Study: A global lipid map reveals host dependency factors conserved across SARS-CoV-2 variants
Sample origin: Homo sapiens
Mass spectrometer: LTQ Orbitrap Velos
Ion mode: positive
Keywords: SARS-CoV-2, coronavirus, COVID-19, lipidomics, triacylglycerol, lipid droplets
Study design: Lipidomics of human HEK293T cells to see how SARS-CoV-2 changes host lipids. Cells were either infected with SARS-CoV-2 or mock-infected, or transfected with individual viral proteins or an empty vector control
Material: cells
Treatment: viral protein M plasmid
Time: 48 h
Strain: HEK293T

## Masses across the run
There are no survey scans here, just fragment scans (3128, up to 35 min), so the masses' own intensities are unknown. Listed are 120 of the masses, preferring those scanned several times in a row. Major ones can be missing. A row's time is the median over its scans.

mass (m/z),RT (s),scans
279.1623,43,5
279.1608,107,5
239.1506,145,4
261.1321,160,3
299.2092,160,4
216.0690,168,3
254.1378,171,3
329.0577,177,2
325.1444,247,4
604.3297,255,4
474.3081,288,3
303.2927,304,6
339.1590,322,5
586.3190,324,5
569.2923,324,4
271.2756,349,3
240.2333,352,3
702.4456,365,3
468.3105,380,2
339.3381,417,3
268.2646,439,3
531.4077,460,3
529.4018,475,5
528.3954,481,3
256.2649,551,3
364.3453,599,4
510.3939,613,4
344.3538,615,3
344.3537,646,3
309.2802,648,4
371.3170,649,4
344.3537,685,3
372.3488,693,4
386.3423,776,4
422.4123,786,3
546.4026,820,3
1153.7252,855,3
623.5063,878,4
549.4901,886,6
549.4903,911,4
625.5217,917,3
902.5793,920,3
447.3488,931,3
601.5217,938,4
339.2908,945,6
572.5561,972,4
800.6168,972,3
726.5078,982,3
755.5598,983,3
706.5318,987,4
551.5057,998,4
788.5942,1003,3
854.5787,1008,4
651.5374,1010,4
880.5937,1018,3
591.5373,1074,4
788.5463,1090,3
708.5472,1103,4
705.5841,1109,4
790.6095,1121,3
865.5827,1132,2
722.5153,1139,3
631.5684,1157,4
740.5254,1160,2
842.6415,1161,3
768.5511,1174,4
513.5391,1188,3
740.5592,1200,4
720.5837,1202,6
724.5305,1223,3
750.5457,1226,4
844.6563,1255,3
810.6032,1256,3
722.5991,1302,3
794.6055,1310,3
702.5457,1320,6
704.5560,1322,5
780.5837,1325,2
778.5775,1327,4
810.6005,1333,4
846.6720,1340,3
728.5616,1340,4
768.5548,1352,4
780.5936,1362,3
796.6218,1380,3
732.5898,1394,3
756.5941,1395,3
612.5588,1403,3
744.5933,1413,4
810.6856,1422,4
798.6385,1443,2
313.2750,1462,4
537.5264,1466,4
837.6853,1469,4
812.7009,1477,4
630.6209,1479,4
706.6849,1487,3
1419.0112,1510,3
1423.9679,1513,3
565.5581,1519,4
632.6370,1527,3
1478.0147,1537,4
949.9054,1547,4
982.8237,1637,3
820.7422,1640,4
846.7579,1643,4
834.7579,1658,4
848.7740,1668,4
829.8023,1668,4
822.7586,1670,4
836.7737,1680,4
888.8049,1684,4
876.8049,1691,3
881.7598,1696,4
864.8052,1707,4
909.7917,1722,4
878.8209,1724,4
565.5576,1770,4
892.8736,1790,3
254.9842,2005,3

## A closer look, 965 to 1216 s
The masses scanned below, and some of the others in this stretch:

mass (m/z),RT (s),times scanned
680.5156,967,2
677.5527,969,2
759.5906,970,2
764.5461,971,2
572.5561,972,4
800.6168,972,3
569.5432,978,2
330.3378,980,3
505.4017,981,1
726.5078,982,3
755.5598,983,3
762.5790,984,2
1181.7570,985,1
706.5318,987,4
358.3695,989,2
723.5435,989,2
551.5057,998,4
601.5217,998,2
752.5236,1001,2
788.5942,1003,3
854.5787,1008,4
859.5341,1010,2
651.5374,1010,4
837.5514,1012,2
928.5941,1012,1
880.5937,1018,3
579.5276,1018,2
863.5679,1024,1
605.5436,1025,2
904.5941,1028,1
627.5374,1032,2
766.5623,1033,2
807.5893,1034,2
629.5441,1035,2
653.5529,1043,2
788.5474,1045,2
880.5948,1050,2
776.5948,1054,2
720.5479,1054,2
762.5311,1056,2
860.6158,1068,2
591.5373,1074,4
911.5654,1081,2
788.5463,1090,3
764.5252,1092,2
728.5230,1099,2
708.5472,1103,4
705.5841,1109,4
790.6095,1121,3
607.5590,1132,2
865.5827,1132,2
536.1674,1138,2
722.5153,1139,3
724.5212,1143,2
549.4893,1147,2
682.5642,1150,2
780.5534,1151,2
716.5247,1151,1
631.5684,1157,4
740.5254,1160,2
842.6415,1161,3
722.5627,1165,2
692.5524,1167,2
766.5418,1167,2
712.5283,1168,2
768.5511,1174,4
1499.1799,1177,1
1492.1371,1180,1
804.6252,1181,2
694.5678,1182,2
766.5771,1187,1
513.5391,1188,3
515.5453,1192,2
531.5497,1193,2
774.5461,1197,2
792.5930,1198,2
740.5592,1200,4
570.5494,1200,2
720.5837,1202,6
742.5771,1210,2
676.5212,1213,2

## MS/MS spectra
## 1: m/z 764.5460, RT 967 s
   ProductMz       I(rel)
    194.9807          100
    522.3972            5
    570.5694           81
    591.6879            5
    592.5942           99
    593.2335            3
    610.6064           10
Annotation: Best ion formula, uncertain: C40H79NO10P+. A better scan would help confirm this.

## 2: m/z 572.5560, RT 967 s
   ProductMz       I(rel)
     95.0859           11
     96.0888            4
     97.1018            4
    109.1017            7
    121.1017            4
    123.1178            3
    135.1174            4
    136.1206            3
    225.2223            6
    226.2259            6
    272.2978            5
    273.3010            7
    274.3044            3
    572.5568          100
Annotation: Small ions: 135.1174 C10H15+, 123.1178 C9H15+, 121.1017 C9H13+, 109.1017 C8H13+, 97.1018 C7H13+, 95.0859 C7H11+.

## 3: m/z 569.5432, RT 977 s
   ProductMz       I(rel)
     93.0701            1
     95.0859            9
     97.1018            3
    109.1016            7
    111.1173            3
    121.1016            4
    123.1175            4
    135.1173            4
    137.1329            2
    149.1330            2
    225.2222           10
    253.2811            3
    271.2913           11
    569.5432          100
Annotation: Small ions: 149.1330 C11H17+, 137.1329 C10H17+, 135.1173 C10H15+, 123.1175 C9H15+, 121.1016 C9H13+, 111.1173 C8H15+, 109.1016 C8H13+, 97.1018 C7H13+, 95.0859 C7H11+, 93.0701 C7H9+.

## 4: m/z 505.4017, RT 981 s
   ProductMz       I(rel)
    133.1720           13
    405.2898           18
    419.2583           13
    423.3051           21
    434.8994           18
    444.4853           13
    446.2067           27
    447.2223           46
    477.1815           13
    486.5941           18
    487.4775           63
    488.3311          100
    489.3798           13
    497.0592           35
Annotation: Best ion formula, uncertain: C30H53N2O4+. A better scan would help confirm this. Much of the strong signal is not assigned to this ion.

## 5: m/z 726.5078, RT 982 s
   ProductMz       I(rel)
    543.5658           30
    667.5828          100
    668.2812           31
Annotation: Best ion formula, uncertain: C38H74NNaO8P+. A better scan would help confirm this. Much of the strong signal is not assigned to this ion.

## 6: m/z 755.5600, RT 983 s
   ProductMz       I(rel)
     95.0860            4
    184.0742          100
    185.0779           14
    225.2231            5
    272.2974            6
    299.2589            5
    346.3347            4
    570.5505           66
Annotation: Ranked ion formulas (unconfirmed): C45H75N2O7+, score 0.15.

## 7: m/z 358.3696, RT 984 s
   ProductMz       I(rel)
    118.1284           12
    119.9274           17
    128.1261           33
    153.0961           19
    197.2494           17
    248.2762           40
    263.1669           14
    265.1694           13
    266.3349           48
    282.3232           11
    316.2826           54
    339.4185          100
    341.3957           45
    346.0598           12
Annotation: Best ion formula, uncertain: C22H48NO2+. Much of the strong signal is not assigned to this ion.

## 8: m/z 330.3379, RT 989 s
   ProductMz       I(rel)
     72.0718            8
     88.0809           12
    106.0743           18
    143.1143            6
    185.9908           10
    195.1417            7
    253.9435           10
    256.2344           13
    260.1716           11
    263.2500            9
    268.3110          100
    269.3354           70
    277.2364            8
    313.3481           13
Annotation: Best ion formula, uncertain: C20H44NO2+. Much of the strong signal is not assigned to this ion.

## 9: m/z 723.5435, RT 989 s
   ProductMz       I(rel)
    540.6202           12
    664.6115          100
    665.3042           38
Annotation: Ion formula C39H77N2NaO6P+; adduct and structure open. A better scan would help confirm this. Much of the strong signal is not assigned to this ion.

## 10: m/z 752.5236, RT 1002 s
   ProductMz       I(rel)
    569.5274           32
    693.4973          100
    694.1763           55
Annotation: Ion formula C40H76NNaO8P+; adduct and structure open. A better scan would help confirm this. Much of the strong signal is not assigned to this ion.

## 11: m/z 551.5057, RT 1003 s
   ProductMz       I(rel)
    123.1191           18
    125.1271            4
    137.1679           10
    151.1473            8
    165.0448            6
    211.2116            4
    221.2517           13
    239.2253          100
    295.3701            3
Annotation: Ion formula C35H67O4+; adduct and structure open. A better scan would help confirm this. Much of the strong signal is not assigned to this ion.

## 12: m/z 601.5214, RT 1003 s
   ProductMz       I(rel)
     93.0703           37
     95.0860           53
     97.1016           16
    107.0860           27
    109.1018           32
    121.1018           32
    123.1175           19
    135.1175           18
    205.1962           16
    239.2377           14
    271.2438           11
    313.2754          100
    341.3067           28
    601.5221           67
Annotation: Best ion formula, uncertain: C39H69O4+.
Peak formulas, by exact mass: 601.5221: C39H69O4+ (precursor); 341.3067: C21H41O3+; 313.2754: C19H37O3+; 271.2438: C20H31+; 239.2377: C16H31O+; 205.1962: C15H25+; 135.1175: C10H15+; 123.1175: C9H15+; 121.1018: C9H13+; 109.1018: C8H13+; 107.0860: C8H11+; 97.1016: C7H13+; 95.0860: C7H11+; 93.0703: C7H9+

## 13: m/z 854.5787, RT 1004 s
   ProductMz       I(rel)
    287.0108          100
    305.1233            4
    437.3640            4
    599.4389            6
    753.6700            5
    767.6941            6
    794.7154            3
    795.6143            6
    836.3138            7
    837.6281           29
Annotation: Best ion formula, uncertain: C43H85NO13P+. Estimated probability 0.58.
Peak formulas, by exact mass: 437.3640: C27H49O4+; 287.0108: C14H8O5P+

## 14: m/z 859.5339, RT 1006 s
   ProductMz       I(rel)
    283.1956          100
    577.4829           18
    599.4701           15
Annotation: Best ion formula, uncertain: C43H81NaO13P+. A better scan would help confirm this. Much of the strong signal is not assigned to this ion.

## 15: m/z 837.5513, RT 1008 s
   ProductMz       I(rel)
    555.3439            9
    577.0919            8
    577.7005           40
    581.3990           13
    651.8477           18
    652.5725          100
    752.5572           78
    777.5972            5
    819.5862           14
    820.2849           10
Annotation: Best ion formula, uncertain: C43H82O13P+. This ion alone may not settle the call.

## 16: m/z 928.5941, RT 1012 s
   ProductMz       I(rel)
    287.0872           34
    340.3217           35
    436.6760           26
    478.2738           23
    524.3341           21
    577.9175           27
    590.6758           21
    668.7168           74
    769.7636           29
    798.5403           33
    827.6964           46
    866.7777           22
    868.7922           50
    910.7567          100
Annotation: Best ion formula, uncertain: C49H87NO13P+.

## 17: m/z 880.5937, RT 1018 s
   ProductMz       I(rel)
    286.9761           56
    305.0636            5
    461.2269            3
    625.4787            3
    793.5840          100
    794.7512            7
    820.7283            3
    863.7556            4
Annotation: Best ion formula, uncertain: C45H87NO13P+. A better scan would help confirm this. Estimated probability 0.76.
Peak formulas, by exact mass: 305.0636: C8H18O10P+

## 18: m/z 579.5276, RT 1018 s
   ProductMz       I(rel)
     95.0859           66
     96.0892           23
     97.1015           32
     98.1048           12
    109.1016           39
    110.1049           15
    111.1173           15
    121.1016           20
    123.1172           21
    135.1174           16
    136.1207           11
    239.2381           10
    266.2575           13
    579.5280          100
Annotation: Ranked ion formulas (unconfirmed): C39H67N2O+, score 0.11. Small ions: 135.1174 C10H15+, 123.1172 C9H15+, 121.1016 C9H13+, 111.1173 C8H15+, 109.1016 C8H13+, 97.1015 C7H13+, 95.0859 C7H11+.

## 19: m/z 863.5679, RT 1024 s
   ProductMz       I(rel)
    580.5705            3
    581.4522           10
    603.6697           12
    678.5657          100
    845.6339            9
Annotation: A weak lead: PI 36:2, C45H83O13P, [M+H]+. This ion alone may not settle the call. Estimated probability 0.63.

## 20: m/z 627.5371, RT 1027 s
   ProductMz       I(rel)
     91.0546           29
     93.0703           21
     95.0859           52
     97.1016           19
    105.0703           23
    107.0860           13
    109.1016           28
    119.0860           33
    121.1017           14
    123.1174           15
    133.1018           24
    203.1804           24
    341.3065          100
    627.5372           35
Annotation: Best ion formula, uncertain: C41H71O4+.
Peak formulas, by exact mass: 627.5372: C41H71O4+ (precursor); 341.3065: C21H41O3+; 203.1804: C15H23+; 133.1018: C10H13+; 123.1174: C9H15+; 121.1017: C9H13+; 119.0860: C9H11+; 109.1016: C8H13+; 107.0860: C8H11+; 105.0703: C8H9+; 97.1016: C7H13+; 95.0859: C7H11+; 93.0703: C7H9+; 91.0546: C7H7+

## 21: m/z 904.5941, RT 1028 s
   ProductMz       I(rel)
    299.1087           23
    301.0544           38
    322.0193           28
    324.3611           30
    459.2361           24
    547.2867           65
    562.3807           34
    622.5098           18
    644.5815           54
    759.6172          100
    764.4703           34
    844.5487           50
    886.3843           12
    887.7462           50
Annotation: Best ion formula, uncertain: C47H87NO13P+.

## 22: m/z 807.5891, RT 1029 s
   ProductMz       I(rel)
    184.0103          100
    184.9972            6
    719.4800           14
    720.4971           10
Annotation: Best ion formula, uncertain: C42H84N2O10P+. A better scan would help confirm this.

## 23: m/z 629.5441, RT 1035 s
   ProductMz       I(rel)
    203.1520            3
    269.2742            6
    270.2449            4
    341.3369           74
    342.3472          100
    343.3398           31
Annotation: Best ion formula, uncertain: C41H71O4+. The selected precursor is its M+2 isotope peak.

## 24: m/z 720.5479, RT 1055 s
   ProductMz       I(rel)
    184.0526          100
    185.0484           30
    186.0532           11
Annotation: Ranked ion formulas (unconfirmed): C39H80NO6P2+, score 0.35.

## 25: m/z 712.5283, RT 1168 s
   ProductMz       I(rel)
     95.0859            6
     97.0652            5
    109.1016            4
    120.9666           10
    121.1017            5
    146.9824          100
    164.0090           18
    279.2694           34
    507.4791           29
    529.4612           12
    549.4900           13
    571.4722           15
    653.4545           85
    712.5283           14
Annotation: Likely the lipid PC O-30:1 (C38H76NO7P, [M+Na]+). Estimated probability 0.87.
Peak formulas, by exact mass: 712.5283: C38H76NNaO7P+ (precursor); 653.4545: C35H67NaO7P+ (C3H9N lost); 549.4900: C35H65O4+; 529.4612: C33H62NaO3+; 507.4791: C33H63O3+; 279.2694: C19H35O+; 164.0090: C2H8NNaO4P+; 146.9824: C2H5NaO4P+; 121.1017: C9H13+; 109.1016: C8H13+; 97.0652: C6H9O+; 95.0859: C7H11+

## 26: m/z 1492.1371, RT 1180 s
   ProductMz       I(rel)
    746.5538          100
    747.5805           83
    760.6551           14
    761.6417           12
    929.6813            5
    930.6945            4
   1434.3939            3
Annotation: Best ion formula, uncertain: C82H161N2O16P2+. This ion alone may not settle the call. Much of the strong signal is not assigned to this ion.

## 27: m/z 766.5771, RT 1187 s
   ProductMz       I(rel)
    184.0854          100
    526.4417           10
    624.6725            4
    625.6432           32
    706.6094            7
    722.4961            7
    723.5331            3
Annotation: Best ion formula, uncertain: C44H81NO7P+. A better scan would help confirm this.

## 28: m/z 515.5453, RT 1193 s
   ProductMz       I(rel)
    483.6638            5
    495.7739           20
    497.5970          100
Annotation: Likely inorganic or metal-containing ion. Estimated probability 0.65.

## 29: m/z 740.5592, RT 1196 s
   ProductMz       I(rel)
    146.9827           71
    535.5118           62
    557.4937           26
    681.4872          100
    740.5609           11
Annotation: A weak lead: PC O-32:1, C40H80NO7P, [M+Na]+. Estimated probability 0.55.
Peak formulas, by exact mass: 740.5609: C40H80NNaO7P+ (precursor); 681.4872: C37H71NaO7P+ (C3H9N lost); 535.5118: C35H67O3+; 146.9827: C2H5NaO4P+

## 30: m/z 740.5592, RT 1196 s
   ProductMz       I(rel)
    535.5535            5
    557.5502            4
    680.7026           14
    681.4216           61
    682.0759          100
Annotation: Best ion formula, uncertain: C40H80NNaO7P+. A better scan would help confirm this. Much of the strong signal is not assigned to this ion.

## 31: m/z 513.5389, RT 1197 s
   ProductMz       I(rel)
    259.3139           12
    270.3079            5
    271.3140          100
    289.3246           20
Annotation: Likely inorganic or metal-containing ion. A better scan would help confirm this. Estimated probability 0.78.

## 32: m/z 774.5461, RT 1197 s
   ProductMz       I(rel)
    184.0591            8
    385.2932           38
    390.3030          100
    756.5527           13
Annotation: A weak lead: PE 40:6, C45H78NO8P, [M+H-H2O]+. A better scan would help confirm this. Estimated probability 0.68.
Peak formulas, by exact mass: 390.3030: C24H40NO3+

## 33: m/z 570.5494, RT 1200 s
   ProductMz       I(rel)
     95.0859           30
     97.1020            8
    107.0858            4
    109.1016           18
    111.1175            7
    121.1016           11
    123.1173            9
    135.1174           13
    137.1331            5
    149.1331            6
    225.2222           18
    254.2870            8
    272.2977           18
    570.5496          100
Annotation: Small ions: 149.1331 C11H17+, 137.1331 C10H17+, 135.1174 C10H15+, 123.1173 C9H15+, 121.1016 C9H13+, 111.1175 C8H15+, 109.1016 C8H13+, 107.0858 C8H11+, 97.1020 C7H13+, 95.0859 C7H11+.

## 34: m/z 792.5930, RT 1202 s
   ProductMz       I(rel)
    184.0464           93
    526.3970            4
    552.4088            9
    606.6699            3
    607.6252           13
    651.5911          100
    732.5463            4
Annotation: Best ion formula, uncertain: C46H83NO7P+. A better scan would help confirm this.

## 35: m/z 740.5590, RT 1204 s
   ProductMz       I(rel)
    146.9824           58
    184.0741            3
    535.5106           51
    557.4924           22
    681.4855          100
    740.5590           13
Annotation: A weak lead: PC O-32:1, C40H80NO7P, [M+Na]+. Estimated probability 0.55.
Peak formulas, by exact mass: 740.5590: C40H80NNaO7P+ (precursor); 681.4855: C37H71NaO7P+ (C3H9N lost); 557.4924: C35H66NaO3+; 146.9824: C2H5NaO4P+

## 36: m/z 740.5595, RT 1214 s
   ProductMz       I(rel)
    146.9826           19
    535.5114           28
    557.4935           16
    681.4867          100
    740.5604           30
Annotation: A weak lead: PC O-32:1, C40H80NO7P, [M+Na]+. Estimated probability 0.55.
Peak formulas, by exact mass: 740.5604: C40H80NNaO7P+ (precursor); 681.4867: C37H71NaO7P+ (C3H9N lost); 535.5114: C35H67O3+; 146.9826: C2H5NaO4P+

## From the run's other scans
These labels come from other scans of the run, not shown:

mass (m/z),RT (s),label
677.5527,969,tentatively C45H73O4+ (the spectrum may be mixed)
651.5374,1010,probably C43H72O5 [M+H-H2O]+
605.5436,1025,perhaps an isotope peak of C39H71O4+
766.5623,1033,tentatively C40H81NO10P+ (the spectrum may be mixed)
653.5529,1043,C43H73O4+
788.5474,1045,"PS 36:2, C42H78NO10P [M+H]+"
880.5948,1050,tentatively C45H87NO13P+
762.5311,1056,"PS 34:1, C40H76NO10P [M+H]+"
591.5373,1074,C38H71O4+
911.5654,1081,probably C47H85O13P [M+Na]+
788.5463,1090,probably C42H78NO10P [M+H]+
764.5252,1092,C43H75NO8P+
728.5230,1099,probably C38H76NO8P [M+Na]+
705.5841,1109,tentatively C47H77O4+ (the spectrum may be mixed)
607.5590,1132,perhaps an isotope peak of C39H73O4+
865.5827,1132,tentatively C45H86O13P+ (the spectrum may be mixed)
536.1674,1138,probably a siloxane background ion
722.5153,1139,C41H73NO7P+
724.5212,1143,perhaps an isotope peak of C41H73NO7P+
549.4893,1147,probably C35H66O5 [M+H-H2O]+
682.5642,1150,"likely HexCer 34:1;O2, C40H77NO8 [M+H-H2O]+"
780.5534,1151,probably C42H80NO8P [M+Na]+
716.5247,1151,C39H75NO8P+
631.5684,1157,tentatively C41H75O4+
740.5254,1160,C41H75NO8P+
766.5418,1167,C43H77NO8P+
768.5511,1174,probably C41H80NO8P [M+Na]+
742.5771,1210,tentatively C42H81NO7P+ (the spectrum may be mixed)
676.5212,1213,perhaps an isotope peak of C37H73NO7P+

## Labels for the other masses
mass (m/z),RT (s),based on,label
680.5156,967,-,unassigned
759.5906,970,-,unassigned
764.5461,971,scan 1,tentatively C40H79NO10P+
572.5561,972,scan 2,unassigned
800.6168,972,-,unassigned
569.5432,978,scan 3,unassigned
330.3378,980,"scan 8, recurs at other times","tentatively C20H44NO2+ (the spectrum may be mixed) (perhaps background, or a peak's tail)"
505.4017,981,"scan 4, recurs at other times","tentatively C30H53N2O4+ (the spectrum may be mixed) (perhaps background, or a peak's tail)"
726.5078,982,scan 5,tentatively C38H74NNaO8P+ (the spectrum may be mixed)
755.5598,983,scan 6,unassigned
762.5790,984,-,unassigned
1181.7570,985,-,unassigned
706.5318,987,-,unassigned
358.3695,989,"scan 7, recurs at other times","tentatively C22H48NO2+ (the spectrum may be mixed) (perhaps background, or a peak's tail)"
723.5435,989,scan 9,probably C39H77N2NaO6P+ (the spectrum may be mixed)
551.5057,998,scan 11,probably C35H67O4+ (the spectrum may be mixed)
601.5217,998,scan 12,tentatively C39H69O4+
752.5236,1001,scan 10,probably C40H76NNaO8P+ (the spectrum may be mixed)
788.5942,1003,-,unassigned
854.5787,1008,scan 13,tentatively C43H85NO13P+
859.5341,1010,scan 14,tentatively C43H81NaO13P+ (the spectrum may be mixed)
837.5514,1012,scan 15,tentatively C43H82O13P+
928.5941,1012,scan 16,tentatively C49H87NO13P+
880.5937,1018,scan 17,tentatively C45H87NO13P+
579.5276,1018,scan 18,unassigned
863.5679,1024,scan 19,"tentatively PI 36:2, C45H83O13P [M+H]+"
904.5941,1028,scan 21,tentatively C47H87NO13P+
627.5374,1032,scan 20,tentatively C41H71O4+
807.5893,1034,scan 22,tentatively C42H84N2O10P+
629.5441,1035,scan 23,perhaps an isotope peak of C41H71O4+
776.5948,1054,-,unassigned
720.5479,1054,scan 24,unassigned
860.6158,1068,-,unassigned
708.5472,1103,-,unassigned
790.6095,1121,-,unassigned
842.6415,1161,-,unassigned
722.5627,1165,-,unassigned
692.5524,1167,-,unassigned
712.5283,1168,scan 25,"likely PC O-30:1, C38H76NO7P [M+Na]+"
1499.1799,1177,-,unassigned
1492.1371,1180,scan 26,tentatively C82H161N2O16P2+ (the spectrum may be mixed)
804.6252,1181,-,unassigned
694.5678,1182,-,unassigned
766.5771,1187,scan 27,tentatively C44H81NO7P+
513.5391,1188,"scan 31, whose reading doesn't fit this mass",unassigned
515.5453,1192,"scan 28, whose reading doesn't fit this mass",unassigned
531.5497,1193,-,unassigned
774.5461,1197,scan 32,"tentatively PE 40:6, C45H78NO8P [M+H-H2O]+"
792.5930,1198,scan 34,tentatively C46H83NO7P+
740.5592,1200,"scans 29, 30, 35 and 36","tentatively PC O-32:1, C40H80NO7P [M+Na]+"
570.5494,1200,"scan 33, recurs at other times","unassigned (perhaps background, or a peak's tail)"
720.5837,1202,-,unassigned